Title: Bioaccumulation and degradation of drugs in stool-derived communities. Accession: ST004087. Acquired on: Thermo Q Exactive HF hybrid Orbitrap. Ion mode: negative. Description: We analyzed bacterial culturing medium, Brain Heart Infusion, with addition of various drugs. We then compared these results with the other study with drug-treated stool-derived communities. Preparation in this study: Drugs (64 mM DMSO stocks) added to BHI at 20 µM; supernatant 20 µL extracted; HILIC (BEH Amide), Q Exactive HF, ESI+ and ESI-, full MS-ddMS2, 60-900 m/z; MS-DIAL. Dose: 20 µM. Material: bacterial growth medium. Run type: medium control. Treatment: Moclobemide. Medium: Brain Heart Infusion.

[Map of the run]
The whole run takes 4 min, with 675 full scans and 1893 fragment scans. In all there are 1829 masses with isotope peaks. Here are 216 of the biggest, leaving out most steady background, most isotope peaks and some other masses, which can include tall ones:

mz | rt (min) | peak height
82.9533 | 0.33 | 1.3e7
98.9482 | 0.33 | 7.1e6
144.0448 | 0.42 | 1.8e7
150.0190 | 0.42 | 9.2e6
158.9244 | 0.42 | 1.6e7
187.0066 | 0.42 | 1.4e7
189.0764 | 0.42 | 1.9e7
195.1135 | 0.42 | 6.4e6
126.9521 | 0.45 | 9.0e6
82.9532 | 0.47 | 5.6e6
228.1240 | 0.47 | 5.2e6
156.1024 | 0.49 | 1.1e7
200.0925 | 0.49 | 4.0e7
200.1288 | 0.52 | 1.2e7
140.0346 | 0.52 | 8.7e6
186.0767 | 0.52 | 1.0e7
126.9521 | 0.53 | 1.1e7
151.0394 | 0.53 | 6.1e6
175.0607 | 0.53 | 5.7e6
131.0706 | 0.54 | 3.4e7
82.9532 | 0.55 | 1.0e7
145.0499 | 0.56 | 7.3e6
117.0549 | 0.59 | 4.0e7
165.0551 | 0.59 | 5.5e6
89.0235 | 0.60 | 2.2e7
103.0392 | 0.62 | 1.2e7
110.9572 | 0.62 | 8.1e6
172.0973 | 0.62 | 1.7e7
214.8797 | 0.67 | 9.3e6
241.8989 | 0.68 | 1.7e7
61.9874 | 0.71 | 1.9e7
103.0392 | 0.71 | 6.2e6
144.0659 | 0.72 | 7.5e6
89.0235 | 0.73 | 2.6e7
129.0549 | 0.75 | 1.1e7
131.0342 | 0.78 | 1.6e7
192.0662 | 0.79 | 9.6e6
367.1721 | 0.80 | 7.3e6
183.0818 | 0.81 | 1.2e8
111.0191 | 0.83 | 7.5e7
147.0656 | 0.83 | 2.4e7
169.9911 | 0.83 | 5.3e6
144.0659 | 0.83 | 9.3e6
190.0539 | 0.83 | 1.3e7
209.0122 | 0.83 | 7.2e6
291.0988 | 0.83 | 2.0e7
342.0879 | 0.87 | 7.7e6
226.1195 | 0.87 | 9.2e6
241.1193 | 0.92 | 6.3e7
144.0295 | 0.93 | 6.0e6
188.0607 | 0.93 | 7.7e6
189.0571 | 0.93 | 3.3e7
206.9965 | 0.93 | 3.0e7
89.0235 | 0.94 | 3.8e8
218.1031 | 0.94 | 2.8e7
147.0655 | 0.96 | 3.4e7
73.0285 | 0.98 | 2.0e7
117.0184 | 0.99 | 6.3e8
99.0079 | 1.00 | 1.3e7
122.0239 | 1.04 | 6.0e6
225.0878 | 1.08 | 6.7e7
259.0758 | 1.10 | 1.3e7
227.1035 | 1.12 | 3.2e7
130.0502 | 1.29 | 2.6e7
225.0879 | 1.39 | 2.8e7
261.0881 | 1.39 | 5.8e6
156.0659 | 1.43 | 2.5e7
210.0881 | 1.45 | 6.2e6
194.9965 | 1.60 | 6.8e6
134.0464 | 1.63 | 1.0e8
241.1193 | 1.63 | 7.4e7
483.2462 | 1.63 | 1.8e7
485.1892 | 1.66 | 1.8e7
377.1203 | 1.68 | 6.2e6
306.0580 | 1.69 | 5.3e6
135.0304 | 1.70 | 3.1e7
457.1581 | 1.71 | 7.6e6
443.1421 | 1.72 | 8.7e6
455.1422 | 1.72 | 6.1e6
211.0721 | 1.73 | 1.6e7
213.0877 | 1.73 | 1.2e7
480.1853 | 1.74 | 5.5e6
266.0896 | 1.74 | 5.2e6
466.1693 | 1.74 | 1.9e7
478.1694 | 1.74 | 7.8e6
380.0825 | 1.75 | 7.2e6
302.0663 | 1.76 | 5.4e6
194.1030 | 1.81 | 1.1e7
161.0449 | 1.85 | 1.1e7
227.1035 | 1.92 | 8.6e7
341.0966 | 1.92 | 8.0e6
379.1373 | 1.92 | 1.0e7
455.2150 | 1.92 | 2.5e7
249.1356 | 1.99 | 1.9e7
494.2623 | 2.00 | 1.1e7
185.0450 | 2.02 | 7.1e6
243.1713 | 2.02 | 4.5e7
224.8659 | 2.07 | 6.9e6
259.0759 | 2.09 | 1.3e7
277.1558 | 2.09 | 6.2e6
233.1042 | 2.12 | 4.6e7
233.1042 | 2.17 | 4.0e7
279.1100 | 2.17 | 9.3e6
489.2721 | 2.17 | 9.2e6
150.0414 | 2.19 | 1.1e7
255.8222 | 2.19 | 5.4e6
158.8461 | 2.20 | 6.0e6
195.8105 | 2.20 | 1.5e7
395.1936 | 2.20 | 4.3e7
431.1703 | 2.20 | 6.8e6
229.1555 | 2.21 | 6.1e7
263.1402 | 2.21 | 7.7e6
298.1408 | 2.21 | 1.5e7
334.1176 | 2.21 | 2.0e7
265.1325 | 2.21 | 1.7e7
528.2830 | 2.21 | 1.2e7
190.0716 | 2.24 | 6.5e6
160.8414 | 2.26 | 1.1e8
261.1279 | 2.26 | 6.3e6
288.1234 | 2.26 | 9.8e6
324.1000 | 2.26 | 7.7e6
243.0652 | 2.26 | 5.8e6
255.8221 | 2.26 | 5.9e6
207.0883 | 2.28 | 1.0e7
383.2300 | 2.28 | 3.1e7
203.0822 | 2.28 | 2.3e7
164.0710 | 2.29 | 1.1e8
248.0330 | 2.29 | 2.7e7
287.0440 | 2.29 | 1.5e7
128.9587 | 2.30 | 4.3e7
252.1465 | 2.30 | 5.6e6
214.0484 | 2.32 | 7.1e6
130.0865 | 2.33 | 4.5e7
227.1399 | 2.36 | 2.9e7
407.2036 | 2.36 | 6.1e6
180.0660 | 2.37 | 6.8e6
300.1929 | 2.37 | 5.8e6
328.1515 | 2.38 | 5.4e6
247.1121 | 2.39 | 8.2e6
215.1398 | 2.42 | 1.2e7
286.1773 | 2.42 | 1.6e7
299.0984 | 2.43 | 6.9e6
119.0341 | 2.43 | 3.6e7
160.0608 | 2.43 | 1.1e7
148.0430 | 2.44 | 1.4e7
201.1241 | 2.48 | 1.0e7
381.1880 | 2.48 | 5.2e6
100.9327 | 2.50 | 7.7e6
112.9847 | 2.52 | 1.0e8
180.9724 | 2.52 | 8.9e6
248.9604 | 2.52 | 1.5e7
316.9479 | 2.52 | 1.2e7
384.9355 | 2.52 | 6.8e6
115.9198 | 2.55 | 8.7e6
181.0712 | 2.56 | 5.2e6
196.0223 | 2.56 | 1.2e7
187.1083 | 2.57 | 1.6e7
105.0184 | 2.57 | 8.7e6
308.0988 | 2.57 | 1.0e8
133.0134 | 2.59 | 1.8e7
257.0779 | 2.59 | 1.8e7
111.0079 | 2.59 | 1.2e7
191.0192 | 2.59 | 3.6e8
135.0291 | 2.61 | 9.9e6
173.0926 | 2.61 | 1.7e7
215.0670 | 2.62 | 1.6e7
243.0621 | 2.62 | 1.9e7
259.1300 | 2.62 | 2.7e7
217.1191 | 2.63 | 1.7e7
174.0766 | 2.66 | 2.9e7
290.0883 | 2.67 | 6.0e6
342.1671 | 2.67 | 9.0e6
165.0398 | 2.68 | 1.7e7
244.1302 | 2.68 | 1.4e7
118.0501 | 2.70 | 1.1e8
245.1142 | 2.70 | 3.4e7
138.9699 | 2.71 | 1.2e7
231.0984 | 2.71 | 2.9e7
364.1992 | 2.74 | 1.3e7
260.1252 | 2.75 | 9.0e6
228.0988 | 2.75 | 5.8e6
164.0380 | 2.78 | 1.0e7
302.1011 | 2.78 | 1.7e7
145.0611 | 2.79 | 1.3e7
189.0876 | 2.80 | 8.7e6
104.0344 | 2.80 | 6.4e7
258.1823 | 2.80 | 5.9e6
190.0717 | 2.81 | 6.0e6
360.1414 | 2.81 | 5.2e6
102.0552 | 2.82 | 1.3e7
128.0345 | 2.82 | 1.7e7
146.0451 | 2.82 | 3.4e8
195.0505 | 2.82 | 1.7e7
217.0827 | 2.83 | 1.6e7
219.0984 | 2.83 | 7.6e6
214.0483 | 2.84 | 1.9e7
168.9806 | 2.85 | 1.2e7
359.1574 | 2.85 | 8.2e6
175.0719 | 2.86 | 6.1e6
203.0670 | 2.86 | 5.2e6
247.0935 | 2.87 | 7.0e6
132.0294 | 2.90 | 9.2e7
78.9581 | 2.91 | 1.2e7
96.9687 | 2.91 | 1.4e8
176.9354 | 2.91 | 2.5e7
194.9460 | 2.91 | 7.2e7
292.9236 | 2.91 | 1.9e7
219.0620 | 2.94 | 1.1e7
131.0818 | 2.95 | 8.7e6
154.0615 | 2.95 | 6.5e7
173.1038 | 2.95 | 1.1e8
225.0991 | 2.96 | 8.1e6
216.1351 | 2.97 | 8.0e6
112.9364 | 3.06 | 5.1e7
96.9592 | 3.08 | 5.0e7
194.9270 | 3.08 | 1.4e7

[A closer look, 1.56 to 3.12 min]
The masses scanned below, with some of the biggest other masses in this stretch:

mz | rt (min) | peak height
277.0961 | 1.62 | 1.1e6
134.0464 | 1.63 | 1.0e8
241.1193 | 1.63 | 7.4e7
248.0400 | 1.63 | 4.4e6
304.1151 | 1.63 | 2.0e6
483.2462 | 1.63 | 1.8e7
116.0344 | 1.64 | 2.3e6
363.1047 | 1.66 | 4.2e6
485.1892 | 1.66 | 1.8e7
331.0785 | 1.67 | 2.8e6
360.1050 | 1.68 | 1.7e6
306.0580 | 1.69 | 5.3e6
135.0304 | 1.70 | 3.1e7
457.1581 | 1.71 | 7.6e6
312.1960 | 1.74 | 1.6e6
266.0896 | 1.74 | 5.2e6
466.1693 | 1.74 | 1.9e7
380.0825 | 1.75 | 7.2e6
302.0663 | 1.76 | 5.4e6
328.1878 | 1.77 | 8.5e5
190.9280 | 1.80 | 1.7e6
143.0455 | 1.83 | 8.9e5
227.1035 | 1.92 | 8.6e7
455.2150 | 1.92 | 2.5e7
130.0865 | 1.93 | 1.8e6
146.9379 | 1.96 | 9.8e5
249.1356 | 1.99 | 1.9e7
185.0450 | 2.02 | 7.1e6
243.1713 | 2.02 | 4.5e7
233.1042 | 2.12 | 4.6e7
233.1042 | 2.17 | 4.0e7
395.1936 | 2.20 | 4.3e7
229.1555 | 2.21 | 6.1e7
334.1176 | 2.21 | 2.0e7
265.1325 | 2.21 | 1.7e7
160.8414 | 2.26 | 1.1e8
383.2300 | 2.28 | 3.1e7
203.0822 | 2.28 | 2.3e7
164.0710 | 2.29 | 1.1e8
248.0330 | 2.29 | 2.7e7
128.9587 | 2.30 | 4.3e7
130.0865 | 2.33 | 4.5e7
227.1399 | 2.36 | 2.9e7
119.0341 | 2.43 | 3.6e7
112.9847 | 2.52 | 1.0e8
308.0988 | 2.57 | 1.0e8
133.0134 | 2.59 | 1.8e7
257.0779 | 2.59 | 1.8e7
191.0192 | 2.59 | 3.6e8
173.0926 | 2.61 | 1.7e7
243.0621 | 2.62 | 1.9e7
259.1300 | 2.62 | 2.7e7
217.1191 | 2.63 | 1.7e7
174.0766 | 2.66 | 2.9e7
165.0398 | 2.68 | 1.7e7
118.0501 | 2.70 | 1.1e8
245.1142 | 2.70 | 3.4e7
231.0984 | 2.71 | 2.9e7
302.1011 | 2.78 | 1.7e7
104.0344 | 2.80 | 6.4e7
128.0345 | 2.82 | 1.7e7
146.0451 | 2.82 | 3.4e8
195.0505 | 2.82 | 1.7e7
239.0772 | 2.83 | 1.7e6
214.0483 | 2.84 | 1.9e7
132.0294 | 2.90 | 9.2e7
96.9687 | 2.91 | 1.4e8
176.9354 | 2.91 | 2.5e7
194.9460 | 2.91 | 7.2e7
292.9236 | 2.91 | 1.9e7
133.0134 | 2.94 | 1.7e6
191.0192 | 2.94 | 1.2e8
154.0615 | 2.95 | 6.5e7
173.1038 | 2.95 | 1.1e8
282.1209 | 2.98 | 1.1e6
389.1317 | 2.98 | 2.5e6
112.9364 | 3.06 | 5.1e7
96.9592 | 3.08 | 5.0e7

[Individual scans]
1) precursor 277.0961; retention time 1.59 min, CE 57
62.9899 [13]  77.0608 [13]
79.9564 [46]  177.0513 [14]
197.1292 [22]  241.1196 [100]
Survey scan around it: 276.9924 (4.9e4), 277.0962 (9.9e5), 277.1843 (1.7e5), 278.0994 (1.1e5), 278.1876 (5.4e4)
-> C11H18ClN2O4-; most likely C11H18N2O4 as [M+Cl]-. No structure assigned. Another ion of the same compound would help confirm this.
Peak formulas, by exact mass:
77.0608: C3H9O2-
197.1292: C10H17N2O2- loss of CHClO2
241.1196: C11H17N2O4- loss of HCl

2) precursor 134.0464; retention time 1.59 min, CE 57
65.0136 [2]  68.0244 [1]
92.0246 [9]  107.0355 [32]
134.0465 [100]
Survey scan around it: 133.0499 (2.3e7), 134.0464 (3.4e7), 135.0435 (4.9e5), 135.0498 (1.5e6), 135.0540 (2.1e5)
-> Tentatively Adenine, Nc1nc[nH]c2ncnc1-2 (C5H5N5, [M-H]-). This scan alone may not settle the call.
Peak formulas, by exact mass:
65.0136: C3HN2- loss of C2H3N3
92.0246: C4H2N3- loss of CH2N2
107.0355: C4H3N4- loss of HCN
134.0465: C5H4N5- precursor
Chance of each structure for C5H5N5 [M-H]-:
Adenine, Nc1nc[nH]c2ncnc1-2: 61%
other: 39%

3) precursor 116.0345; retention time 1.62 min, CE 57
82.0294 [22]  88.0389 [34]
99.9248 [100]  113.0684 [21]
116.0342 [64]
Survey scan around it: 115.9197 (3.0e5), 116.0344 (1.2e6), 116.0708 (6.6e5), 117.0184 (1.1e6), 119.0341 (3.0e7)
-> Composition C4H6NO3-; not identified further. This scan alone may not settle the call.

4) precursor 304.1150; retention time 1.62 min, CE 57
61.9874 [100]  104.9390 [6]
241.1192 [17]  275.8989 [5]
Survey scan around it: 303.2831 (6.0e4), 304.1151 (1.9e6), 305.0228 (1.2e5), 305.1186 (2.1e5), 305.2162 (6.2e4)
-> Elutes with scan 1, and together they fit one molecule, C11H18N2O4, as [M+Cl]- there and [M+NO3]- here. The ion is then C11H18N3O7-.

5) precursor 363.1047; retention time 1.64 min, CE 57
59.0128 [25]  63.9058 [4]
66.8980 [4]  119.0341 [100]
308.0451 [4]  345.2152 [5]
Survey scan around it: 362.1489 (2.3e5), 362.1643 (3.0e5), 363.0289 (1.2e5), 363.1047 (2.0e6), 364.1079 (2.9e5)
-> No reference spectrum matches. Candidate ion formulas, none certain: C13H19N2O10- 0.31.

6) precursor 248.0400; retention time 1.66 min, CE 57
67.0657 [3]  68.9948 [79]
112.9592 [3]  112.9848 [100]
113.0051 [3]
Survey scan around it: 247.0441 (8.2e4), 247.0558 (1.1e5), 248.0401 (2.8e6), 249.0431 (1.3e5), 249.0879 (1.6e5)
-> Comes out with scan 2, and together they fit one molecule, C5H5N5, as [M-H]- there and [M+CF3COO]- here. [M+CF3COO]- of C5H5N5, probably Adenine, Nc1nc[nH]c2ncnc1-2. Another ion of the same compound would help confirm this.
Peak formulas, by exact mass:
68.9948: CF3- loss of C6H5N5O2
112.9848: C2F3O2- loss of C5H5N5

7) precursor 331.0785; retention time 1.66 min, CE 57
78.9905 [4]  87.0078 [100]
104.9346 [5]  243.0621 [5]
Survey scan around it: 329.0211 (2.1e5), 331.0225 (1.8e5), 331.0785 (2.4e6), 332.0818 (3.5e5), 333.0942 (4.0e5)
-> Tentative composition C12H15N2O9-.
Peak formulas, by exact mass:
87.0078: C3H3O3-
243.0621: C9H11N2O6- loss of C3H4O3

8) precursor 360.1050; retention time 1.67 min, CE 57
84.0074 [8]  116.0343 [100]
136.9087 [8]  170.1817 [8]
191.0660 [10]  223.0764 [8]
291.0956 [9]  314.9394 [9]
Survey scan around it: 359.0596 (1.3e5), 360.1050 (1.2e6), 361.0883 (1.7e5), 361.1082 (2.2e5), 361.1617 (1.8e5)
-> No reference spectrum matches. Formula: undetermined.

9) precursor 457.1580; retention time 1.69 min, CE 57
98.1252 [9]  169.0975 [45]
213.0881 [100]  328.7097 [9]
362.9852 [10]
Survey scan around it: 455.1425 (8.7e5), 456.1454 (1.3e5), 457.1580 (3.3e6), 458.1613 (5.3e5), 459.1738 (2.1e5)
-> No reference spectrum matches. Formula: undetermined.

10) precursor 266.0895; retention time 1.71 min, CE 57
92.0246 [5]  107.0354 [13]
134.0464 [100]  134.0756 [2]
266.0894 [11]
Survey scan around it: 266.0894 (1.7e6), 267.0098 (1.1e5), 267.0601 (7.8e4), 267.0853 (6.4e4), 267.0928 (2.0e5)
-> [M-H]- of C10H13N5O4, probably Adenosine, Nc1ncnc2c1ncn2C1OC(CO)C(O)C1O.
Peak formulas, by exact mass:
92.0246: C4H2N3- loss of C6H10N2O4
134.0464: C5H4N5- deprotonated adenine
266.0894: C10H12N5O4- precursor
Chance of each structure for C10H13N5O4 [M-H]-:
Adenosine, Nc1ncnc2c1ncn2C1OC(CO)C(O)C1O: 78%
other: 22%

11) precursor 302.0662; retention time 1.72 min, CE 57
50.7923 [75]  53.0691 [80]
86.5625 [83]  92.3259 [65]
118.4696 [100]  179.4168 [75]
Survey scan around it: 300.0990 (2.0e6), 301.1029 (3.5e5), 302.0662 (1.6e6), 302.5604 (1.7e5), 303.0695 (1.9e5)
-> Appears at about the same time as scan 10, and the two masses fit one molecule, C10H13N5O4, as [M-H]- there and [M+Cl]- here. So this ion is probably C10H13ClN5O4-.

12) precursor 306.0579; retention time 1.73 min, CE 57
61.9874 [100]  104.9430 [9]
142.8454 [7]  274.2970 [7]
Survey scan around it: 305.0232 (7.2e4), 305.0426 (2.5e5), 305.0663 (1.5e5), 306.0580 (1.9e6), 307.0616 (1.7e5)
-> Reads as inorganic or metal-containing ion.

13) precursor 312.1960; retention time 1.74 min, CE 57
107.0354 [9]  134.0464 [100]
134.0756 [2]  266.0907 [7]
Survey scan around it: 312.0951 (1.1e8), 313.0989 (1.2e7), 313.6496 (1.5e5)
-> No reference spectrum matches. Candidate ion formulas, none certain: C12H30N3O4S- 0.36. The spectrum may be mixed.

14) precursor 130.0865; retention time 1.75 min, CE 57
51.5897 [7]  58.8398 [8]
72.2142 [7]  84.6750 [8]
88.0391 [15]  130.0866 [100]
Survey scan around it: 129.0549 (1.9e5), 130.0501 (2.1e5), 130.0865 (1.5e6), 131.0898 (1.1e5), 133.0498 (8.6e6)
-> Composition C6H12NO2-; not identified further. This scan alone may not settle the call.

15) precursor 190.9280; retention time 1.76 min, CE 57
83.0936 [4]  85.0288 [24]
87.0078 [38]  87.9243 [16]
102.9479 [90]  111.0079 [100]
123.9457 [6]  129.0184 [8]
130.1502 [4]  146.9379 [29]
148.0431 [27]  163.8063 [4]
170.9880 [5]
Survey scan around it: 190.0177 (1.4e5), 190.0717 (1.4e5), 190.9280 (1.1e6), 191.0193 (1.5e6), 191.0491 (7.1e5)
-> Reads as inorganic or metal-containing ion. The spectrum may be mixed.

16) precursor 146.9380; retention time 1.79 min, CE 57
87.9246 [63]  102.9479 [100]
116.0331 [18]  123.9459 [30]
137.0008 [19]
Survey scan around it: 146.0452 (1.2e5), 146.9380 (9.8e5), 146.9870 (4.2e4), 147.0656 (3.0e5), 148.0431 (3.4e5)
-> Probably not a sample metabolite as such: iron adduct ion, FeC2H3O4-.

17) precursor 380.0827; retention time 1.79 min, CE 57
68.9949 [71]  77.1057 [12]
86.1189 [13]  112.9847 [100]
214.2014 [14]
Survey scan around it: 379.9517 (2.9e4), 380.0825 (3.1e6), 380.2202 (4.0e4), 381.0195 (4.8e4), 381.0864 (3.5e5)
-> Comes out with scan 10, and the two masses fit one molecule, C10H13N5O4, as [M-H]- there and [M+CF3COO]- here. [M+CF3COO]- of C10H13N5O4, probably Adenosine, Nc1ncnc2c1ncn2C1OC(CO)C(O)C1O. Another ion of the same compound would help confirm this.
Peak formulas, by exact mass:
68.9949: CF3-
112.9847: C2F3O2-

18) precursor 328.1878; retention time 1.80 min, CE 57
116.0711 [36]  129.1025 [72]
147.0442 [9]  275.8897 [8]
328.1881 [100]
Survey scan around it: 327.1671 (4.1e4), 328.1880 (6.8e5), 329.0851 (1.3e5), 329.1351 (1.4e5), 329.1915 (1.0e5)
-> Composition C15H26N3O5-; not identified further. This scan alone may not settle the call.
Peak formulas, by exact mass:
116.0711: C5H10NO2-
129.1025: C6H13N2O- loss of C9H13NO4
147.0442: C9H7O2-
328.1881: C15H26N3O5- precursor

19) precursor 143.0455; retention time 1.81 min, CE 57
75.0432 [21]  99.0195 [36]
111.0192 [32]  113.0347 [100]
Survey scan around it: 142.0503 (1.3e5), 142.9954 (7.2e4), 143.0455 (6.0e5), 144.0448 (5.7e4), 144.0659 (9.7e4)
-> C5H7N2O3-; most likely C5H8N2O3 as [M-H]-. No structure assigned.
Peak formulas, by exact mass:
75.0432: C3H7O2- loss of C2N2O
99.0195: C3H3N2O2- loss of C2H4O
111.0192: C4H3N2O2- loss of CH4O
113.0347: C4H5N2O2- loss of CH2O
Chance of each structure for C5H8N2O3 [M-H]-:
3-(hydroxymethyl)piperazine-2,5-dione, O=C1CNC(=O)C(CO)N1: 22%
other: 78%

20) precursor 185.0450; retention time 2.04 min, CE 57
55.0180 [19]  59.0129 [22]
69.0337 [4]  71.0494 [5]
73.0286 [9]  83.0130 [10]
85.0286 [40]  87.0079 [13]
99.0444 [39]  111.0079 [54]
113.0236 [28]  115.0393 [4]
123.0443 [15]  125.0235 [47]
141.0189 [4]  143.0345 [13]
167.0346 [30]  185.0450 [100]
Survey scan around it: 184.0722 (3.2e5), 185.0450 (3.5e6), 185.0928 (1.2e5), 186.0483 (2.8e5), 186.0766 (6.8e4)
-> The ion is best explained as C8H9O5-.
Peak formulas, by exact mass:
55.0180: C3H3O- loss of C5H6O4
59.0129: C2H3O2- loss of C6H6O3
69.0337: C4H5O- loss of C4H4O4
71.0494: C4H7O- loss of C4H2O4
73.0286: C3H5O2- loss of C5H4O3
83.0130: C4H3O2- loss of C4H6O3
85.0286: C4H5O2- loss of C4H4O3
87.0079: C3H3O3- loss of C5H6O2
99.0444: C5H7O2- loss of C3H2O3
111.0079: C5H3O3- loss of C3H6O2
113.0236: C5H5O3- loss of C3H4O2
115.0393: C5H7O3- loss of C3H2O2
123.0443: C7H7O2- loss of CH2O3
125.0235: C6H5O3- loss of C2H4O2
141.0189: C6H5O4- loss of C2H4O
143.0345: C6H7O4- loss of C2H2O
167.0346: C8H7O4- loss of H2O
185.0450: C8H9O5- precursor

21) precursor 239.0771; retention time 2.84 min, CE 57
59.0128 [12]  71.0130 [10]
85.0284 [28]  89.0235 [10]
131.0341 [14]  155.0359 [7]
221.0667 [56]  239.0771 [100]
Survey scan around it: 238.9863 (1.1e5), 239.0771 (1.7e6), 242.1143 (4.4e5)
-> C8H15O8-; most likely C8H16O8 as [M-H]-. No structure assigned.
Peak formulas, by exact mass:
59.0128: C2H3O2- loss of C6H12O6
71.0130: C3H3O2- loss of C5H12O6
85.0284: C4H5O2- loss of C4H10O6
89.0235: C3H5O3- loss of C5H10O5
131.0341: C5H7O4- loss of C3H8O4
221.0667: C8H13O7- loss of H2O
239.0771: C8H15O8- precursor
Chance of each structure for C8H16O8 [M-H]-:
2,4,5,6,7,8-hexahydroxyoctanoic acid, O=C(O)C(O)CC(O)C(O)C(O)C(O)CO (in silico): 9%
3,4,5,6,7,8-hexahydroxyoctanoic acid, O=C(O)CC(O)C(O)C(O)C(O)C(O)CO: 5%
O=C(O)C(O)(CC(O)CO)C(O)C(O)CO (in silico): 3%
other: 83%

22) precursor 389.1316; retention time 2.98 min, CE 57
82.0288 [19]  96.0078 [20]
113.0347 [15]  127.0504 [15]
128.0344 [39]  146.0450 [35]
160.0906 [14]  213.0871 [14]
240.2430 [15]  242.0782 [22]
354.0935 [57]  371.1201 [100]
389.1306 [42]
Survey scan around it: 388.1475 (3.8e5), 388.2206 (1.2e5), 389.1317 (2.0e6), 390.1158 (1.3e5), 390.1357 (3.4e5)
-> Composition C14H21N4O9-; not identified further. Class: Polypeptides.
Peak formulas, by exact mass:
82.0288: C4H4NO-
96.0078: C4H2NO2-
113.0347: C4H5N2O2-
127.0504: C5H7N2O2-
128.0344: C5H6NO3-
146.0450: C5H8NO4-
213.0871: C9H13N2O4- loss of C5H8N2O5
354.0935: C14H16N3O8- loss of H2O + NH3
371.1201: C14H19N4O8- loss of H2O
389.1306: C14H21N4O9- precursor

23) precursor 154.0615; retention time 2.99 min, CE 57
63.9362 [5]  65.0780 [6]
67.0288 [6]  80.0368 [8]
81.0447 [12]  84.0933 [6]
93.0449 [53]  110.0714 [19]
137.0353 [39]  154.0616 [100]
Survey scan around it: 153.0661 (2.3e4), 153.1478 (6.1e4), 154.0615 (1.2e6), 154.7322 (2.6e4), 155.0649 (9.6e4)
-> C6H9N3O2, seen as [M-H]-. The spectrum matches histidine, O=C(O)C(N)Cc1cnc[nH]1 (MSI level 2). (Carboxylic acids and derivatives).
Peak formulas, by exact mass:
81.0447: C4H5N2- (*Cc1cnc[nH]1)
93.0449: C5H5N2- loss of CH3NO2
110.0714: C5H8N3- loss of CO2
137.0353: C6H5N2O2- loss of NH3
154.0616: C6H8N3O2- precursor

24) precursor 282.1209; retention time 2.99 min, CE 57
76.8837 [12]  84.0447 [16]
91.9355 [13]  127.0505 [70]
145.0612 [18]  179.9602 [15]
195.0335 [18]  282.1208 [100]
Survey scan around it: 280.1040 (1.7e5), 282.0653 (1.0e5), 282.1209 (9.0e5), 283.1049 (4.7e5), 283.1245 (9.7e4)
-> C11H16N5O4-; most likely C11H17N5O4 as [M-H]-. No structure assigned. Class: Carboxylic acids and derivatives.
Peak formulas, by exact mass:
84.0447: C4H6NO- loss of C7H10N4O3
127.0505: C5H7N2O2- loss of C6H9N3O2
145.0612: C5H9N2O3- loss of C6H7N3O
282.1208: C11H16N5O4- precursor
Chance of each structure for C11H17N5O4 [M-H]-:
Histidylglutamine, NC(=O)CCC(NC(=O)C(N)Cc1c[nH]cn1)C(=O)O: 17%
other: 83%

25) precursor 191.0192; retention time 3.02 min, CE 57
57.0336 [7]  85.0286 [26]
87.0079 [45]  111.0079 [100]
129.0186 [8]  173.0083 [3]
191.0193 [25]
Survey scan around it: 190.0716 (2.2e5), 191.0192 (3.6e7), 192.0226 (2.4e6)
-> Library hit: Citric acid; C6H8O7; [M-H]-; O=C(O)CC(O)(CC(=O)O)C(=O)O. Stereochemistry is not determined. Class: Organic acids and derivatives > Carboxylic acids and derivatives.
Peak formulas, by exact mass:
57.0336: C3H5O- loss of C3H2O6
85.0286: C4H5O2- loss of C2H2O5
87.0079: C3H3O3- loss of C3H4O4
111.0079: C5H3O3- loss of CH4O4
129.0186: C5H5O4- loss of CH2O3
173.0083: C6H5O6- loss of H2O
191.0193: C6H7O7- precursor

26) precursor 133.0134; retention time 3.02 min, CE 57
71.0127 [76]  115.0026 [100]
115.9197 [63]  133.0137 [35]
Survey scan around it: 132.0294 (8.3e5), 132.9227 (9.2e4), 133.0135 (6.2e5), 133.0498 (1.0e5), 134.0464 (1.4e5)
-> Composition C4H5O5-; not identified further.
Peak formulas, by exact mass:
71.0127: C3H3O2- loss of CH2O3
115.0026: C4H3O4- loss of H2O
133.0137: C4H5O5- precursor

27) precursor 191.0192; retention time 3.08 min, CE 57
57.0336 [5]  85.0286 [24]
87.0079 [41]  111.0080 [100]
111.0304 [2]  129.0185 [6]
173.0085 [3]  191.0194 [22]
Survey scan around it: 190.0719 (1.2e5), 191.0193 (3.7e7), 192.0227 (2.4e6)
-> Putatively Citric acid (C6H8O7, [M-H]-): C(=O)(O)CC(O)(CC(=O)O)C(=O)O. (Organic acids and derivatives > Carboxylic acids and derivatives).
Peak formulas, by exact mass:
57.0336: C3H5O- loss of C3H2O6
85.0286: C4H5O2- loss of C2H2O5
87.0079: C3H3O3- loss of C3H4O4
111.0080: C5H3O3- loss of CH4O4
129.0185: C5H5O4- loss of CH2O3
173.0085: C6H5O6- loss of H2O
191.0194: C6H7O7- precursor

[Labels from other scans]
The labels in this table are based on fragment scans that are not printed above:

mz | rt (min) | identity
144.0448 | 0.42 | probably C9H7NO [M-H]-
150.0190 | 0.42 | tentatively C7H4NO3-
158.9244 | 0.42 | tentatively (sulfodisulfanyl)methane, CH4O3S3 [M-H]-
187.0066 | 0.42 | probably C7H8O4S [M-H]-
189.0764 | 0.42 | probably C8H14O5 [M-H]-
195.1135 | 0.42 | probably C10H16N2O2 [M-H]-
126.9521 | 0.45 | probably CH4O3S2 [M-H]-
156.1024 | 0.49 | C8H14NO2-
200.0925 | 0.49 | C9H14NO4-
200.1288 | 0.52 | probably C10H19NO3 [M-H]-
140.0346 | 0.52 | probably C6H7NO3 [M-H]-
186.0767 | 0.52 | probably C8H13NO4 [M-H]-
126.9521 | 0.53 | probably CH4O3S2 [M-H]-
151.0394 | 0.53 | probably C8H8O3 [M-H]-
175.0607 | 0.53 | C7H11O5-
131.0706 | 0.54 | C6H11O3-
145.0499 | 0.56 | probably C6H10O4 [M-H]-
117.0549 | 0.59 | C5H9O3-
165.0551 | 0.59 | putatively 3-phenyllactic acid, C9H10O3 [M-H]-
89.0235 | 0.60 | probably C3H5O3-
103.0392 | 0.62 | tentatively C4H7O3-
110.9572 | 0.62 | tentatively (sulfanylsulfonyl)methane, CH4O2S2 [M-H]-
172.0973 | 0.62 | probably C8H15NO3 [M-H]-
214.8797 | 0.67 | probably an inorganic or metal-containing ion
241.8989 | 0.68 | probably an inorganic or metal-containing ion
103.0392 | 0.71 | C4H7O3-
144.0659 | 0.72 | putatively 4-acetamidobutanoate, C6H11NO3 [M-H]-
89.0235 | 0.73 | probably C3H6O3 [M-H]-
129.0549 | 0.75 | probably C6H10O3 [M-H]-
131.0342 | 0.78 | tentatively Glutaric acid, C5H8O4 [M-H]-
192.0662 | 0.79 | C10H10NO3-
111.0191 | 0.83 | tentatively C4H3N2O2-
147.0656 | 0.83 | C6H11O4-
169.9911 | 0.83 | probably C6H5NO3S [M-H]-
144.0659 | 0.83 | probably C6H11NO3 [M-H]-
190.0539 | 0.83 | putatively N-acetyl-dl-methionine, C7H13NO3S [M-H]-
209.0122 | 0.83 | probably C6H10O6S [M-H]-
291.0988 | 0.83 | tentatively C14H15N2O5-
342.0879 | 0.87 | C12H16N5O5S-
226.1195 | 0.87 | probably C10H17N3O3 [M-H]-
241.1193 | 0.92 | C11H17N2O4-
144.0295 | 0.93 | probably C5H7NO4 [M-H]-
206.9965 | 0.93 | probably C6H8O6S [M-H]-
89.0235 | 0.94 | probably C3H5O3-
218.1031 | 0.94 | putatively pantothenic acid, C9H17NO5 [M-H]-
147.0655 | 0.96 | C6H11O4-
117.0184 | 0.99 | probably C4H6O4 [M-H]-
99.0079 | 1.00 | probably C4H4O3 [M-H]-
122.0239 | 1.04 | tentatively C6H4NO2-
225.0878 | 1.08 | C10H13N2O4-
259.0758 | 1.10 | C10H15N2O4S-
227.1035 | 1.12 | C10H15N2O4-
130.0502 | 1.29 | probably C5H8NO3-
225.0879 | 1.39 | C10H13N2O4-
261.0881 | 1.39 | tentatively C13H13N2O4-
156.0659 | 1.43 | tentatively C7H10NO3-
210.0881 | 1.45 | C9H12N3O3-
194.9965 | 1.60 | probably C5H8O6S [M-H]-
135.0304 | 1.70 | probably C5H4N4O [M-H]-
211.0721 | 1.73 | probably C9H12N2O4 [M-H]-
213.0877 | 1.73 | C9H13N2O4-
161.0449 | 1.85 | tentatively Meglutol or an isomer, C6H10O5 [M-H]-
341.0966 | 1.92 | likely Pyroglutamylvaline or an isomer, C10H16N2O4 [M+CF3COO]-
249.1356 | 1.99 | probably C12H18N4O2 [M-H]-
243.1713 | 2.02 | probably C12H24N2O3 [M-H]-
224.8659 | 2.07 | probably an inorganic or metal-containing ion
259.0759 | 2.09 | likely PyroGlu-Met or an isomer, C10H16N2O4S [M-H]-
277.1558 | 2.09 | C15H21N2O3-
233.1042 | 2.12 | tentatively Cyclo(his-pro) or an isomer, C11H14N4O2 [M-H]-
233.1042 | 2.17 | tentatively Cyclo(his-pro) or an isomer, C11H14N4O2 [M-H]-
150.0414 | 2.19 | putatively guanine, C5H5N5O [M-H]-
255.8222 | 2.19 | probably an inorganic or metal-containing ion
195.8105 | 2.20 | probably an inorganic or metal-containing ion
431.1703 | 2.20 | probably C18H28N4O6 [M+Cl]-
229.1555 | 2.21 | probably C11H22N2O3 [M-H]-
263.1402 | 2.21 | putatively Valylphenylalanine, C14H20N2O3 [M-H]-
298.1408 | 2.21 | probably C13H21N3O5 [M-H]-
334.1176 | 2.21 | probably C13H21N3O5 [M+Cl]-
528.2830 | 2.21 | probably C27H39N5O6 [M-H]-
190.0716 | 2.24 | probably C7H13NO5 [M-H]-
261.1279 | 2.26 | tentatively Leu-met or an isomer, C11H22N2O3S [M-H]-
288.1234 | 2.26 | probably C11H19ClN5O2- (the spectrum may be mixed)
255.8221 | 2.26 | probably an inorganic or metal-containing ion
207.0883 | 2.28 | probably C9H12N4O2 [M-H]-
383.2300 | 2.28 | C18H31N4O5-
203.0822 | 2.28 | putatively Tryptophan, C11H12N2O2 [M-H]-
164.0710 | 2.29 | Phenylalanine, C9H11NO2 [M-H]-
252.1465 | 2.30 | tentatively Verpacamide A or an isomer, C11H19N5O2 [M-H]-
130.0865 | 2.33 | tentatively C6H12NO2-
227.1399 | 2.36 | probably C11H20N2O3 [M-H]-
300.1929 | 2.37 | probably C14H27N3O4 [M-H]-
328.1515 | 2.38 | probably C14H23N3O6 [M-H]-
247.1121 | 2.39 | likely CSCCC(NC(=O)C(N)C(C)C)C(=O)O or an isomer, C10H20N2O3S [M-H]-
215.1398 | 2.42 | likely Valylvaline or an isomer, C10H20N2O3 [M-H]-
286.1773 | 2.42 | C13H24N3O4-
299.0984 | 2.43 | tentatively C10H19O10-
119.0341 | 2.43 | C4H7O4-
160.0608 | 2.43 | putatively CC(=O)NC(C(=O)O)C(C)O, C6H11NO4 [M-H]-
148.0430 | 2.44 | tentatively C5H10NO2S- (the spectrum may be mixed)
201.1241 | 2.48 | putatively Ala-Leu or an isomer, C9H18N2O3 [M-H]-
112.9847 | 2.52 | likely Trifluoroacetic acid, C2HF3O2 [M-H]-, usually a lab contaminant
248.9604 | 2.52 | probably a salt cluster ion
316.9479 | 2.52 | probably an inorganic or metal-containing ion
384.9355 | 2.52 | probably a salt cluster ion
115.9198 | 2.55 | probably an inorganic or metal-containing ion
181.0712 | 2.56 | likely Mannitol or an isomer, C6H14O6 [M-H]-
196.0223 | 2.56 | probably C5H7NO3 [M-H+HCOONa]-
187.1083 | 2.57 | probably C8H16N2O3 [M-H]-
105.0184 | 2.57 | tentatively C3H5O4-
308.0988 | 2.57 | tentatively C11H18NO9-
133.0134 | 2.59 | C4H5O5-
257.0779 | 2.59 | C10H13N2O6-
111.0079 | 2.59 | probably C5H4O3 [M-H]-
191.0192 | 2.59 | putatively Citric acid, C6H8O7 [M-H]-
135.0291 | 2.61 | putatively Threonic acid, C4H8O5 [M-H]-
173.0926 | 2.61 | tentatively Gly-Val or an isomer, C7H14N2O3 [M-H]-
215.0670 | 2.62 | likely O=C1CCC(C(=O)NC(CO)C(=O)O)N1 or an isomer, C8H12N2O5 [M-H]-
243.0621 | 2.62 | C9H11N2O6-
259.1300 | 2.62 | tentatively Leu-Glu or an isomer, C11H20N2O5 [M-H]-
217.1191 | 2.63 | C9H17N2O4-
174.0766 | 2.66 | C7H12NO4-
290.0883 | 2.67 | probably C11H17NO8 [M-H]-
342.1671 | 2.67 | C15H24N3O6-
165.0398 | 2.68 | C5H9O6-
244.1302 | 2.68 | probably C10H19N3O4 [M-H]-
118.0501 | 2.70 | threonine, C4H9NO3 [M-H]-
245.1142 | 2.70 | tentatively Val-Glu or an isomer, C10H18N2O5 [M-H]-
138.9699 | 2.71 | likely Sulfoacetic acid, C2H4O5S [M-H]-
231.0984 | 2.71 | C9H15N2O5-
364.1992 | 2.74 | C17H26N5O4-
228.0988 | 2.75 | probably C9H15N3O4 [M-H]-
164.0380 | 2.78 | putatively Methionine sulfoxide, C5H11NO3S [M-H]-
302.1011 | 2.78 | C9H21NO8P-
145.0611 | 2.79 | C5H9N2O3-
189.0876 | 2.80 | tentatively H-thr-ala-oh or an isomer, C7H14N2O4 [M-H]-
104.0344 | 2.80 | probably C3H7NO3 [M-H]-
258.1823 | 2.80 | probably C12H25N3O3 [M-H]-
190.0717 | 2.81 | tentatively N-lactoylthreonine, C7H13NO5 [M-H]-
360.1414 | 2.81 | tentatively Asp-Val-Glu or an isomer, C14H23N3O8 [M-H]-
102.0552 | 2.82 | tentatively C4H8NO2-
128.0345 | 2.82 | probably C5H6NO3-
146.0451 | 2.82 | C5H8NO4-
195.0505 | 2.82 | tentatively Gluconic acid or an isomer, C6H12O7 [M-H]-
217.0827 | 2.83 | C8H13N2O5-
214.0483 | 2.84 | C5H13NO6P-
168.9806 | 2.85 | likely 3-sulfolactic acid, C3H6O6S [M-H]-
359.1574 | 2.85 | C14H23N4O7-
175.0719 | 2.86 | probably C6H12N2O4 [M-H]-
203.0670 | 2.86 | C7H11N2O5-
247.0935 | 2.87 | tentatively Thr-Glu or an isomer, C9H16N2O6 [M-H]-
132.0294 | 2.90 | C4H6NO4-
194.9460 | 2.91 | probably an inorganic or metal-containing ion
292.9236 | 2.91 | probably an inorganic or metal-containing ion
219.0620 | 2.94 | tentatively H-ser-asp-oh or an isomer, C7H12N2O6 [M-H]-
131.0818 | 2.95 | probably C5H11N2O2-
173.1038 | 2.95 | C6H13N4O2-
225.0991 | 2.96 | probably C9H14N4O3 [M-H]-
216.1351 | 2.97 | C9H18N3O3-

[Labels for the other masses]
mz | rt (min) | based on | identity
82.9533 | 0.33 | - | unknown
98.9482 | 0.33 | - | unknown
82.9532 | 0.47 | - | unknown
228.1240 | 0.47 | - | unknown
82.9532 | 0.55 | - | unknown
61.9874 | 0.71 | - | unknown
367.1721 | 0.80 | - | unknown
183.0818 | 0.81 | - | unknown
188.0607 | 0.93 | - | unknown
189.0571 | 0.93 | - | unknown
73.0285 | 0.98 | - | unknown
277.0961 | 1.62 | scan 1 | probably C11H18N2O4 [M+Cl]-
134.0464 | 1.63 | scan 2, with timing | probably [M-H]- of the molecule that gives 248.0400 (likely Adenine)
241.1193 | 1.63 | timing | probably [M-H]- of the molecule that gives 277.0961 (C11H18N2O4)
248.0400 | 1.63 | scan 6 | likely Adenine, C5H5N5 [M+CF3COO]-
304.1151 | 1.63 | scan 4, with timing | probably [M+NO3]- of the molecule that gives 277.0961 (C11H18N2O4)
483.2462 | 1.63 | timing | probably [2M-H]- of the molecule that gives 277.0961 (C11H18N2O4)
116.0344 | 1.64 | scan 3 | probably C4H6NO3-
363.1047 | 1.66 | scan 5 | unknown
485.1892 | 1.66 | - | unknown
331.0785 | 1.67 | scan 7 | tentatively C12H15N2O9-
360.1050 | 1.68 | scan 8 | unknown
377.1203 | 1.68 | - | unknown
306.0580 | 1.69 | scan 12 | probably an inorganic or metal-containing ion
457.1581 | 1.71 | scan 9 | unknown
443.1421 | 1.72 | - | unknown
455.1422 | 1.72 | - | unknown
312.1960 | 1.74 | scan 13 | unknown
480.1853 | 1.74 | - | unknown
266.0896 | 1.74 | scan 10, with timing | probably [M-H]- of the molecule that gives 380.0825 (likely Adenosine)
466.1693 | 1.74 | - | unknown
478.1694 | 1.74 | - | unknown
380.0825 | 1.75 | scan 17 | likely Adenosine, C10H13N5O4 [M+CF3COO]-
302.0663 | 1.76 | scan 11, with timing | probably [M+Cl]- of the molecule that gives 380.0825 (likely Adenosine)
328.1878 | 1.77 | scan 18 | probably C15H26N3O5-
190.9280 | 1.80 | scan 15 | probably an inorganic or metal-containing ion
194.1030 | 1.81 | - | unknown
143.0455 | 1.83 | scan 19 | probably C5H8N2O3 [M-H]-
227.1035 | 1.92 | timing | probably [M-H]- of the molecule that gives 341.0966 (likely Pyroglutamylvaline or an isomer)
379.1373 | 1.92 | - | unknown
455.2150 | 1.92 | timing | probably [2M-H]- of the molecule that gives 341.0966 (likely Pyroglutamylvaline or an isomer)
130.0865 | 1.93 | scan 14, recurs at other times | probably C6H12NO2- (perhaps background, or a peak's tail)
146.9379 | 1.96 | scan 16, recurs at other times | probably an iron adduct ion (perhaps background, or a peak's tail)
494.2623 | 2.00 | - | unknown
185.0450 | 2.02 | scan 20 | C8H9O5-
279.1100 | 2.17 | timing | probably [M+HCOO]- of the molecule that gives 233.1042 (tentatively Cyclo(his-pro) or an isomer)
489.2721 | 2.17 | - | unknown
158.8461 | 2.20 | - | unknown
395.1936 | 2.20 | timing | probably [M-H]- of the molecule that gives 431.1703 (C18H28N4O6)
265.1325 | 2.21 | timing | probably [M+Cl]- of the molecule that gives 229.1555 (C11H22N2O3)
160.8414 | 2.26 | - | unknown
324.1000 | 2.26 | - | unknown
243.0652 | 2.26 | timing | probably [M+Cl]- of the molecule that gives 207.0883 (C9H12N4O2)
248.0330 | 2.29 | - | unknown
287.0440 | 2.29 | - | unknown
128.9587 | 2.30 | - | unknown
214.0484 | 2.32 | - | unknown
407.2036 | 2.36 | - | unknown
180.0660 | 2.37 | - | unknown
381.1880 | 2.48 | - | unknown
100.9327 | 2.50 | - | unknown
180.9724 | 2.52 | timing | probably [M-H+HCOONa]- of the molecule that gives 112.9847 (likely Trifluoroacetic acid), usually a lab contaminant
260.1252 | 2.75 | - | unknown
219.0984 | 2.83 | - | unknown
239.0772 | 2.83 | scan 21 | probably C8H16O8 [M-H]-
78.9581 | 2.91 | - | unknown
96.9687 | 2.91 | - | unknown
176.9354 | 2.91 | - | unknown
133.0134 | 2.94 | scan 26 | C4H5O5-
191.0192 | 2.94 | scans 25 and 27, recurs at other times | putatively Citric acid, C6H8O7 [M-H]- (perhaps background, or a peak's tail)
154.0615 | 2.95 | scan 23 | putatively histidine, C6H9N3O2 [M-H]-
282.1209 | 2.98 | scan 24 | probably C11H17N5O4 [M-H]-
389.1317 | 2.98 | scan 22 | C14H21N4O9-
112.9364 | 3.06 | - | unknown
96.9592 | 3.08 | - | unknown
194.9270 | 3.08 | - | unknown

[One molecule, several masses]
- At 1.62 min, 4 masses probably come from one molecule, C11H18N2O4: 277.0961 [M+Cl]-, 241.1193 [M-H]-, 304.1151 [M+NO3]- and 483.2462 [2M-H]-.
- At 1.63 min, 2 masses probably come from one molecule, likely Adenine (C5H5N5): 248.0400 [M+CF3COO]- and 134.0464 [M-H]-.
- At 1.75 min, 3 masses probably come from one molecule, likely Adenosine (C10H13N5O4): 380.0825 [M+CF3COO]-, 266.0896 [M-H]- and 302.0663 [M+Cl]-.
- At 1.92 min, 3 masses probably come from one molecule, likely Pyroglutamylvaline or an isomer (C10H16N2O4): 341.0966 [M+CF3COO]-, 227.1035 [M-H]- and 455.2150 [2M-H]-.
- At 2.17 min, 2 masses probably come from one molecule, tentatively Cyclo(his-pro) or an isomer (C11H14N4O2): 233.1042 [M-H]- and 279.1100 [M+HCOO]-.
- At 2.20 min, 2 masses probably come from one molecule, C18H28N4O6: 431.1703 [M+Cl]- and 395.1936 [M-H]-.
- At 2.21 min, 2 masses probably come from one molecule, C11H22N2O3: 229.1555 [M-H]- and 265.1325 [M+Cl]-.
- At 2.28 min, 2 masses probably come from one molecule, C9H12N4O2: 207.0883 [M-H]- and 243.0652 [M+Cl]-.
- At 2.52 min, 2 masses probably come from one molecule, likely Trifluoroacetic acid (C2HF3O2), usually a lab contaminant: 112.9847 [M-H]- and 180.9724 [M-H+HCOONa]-.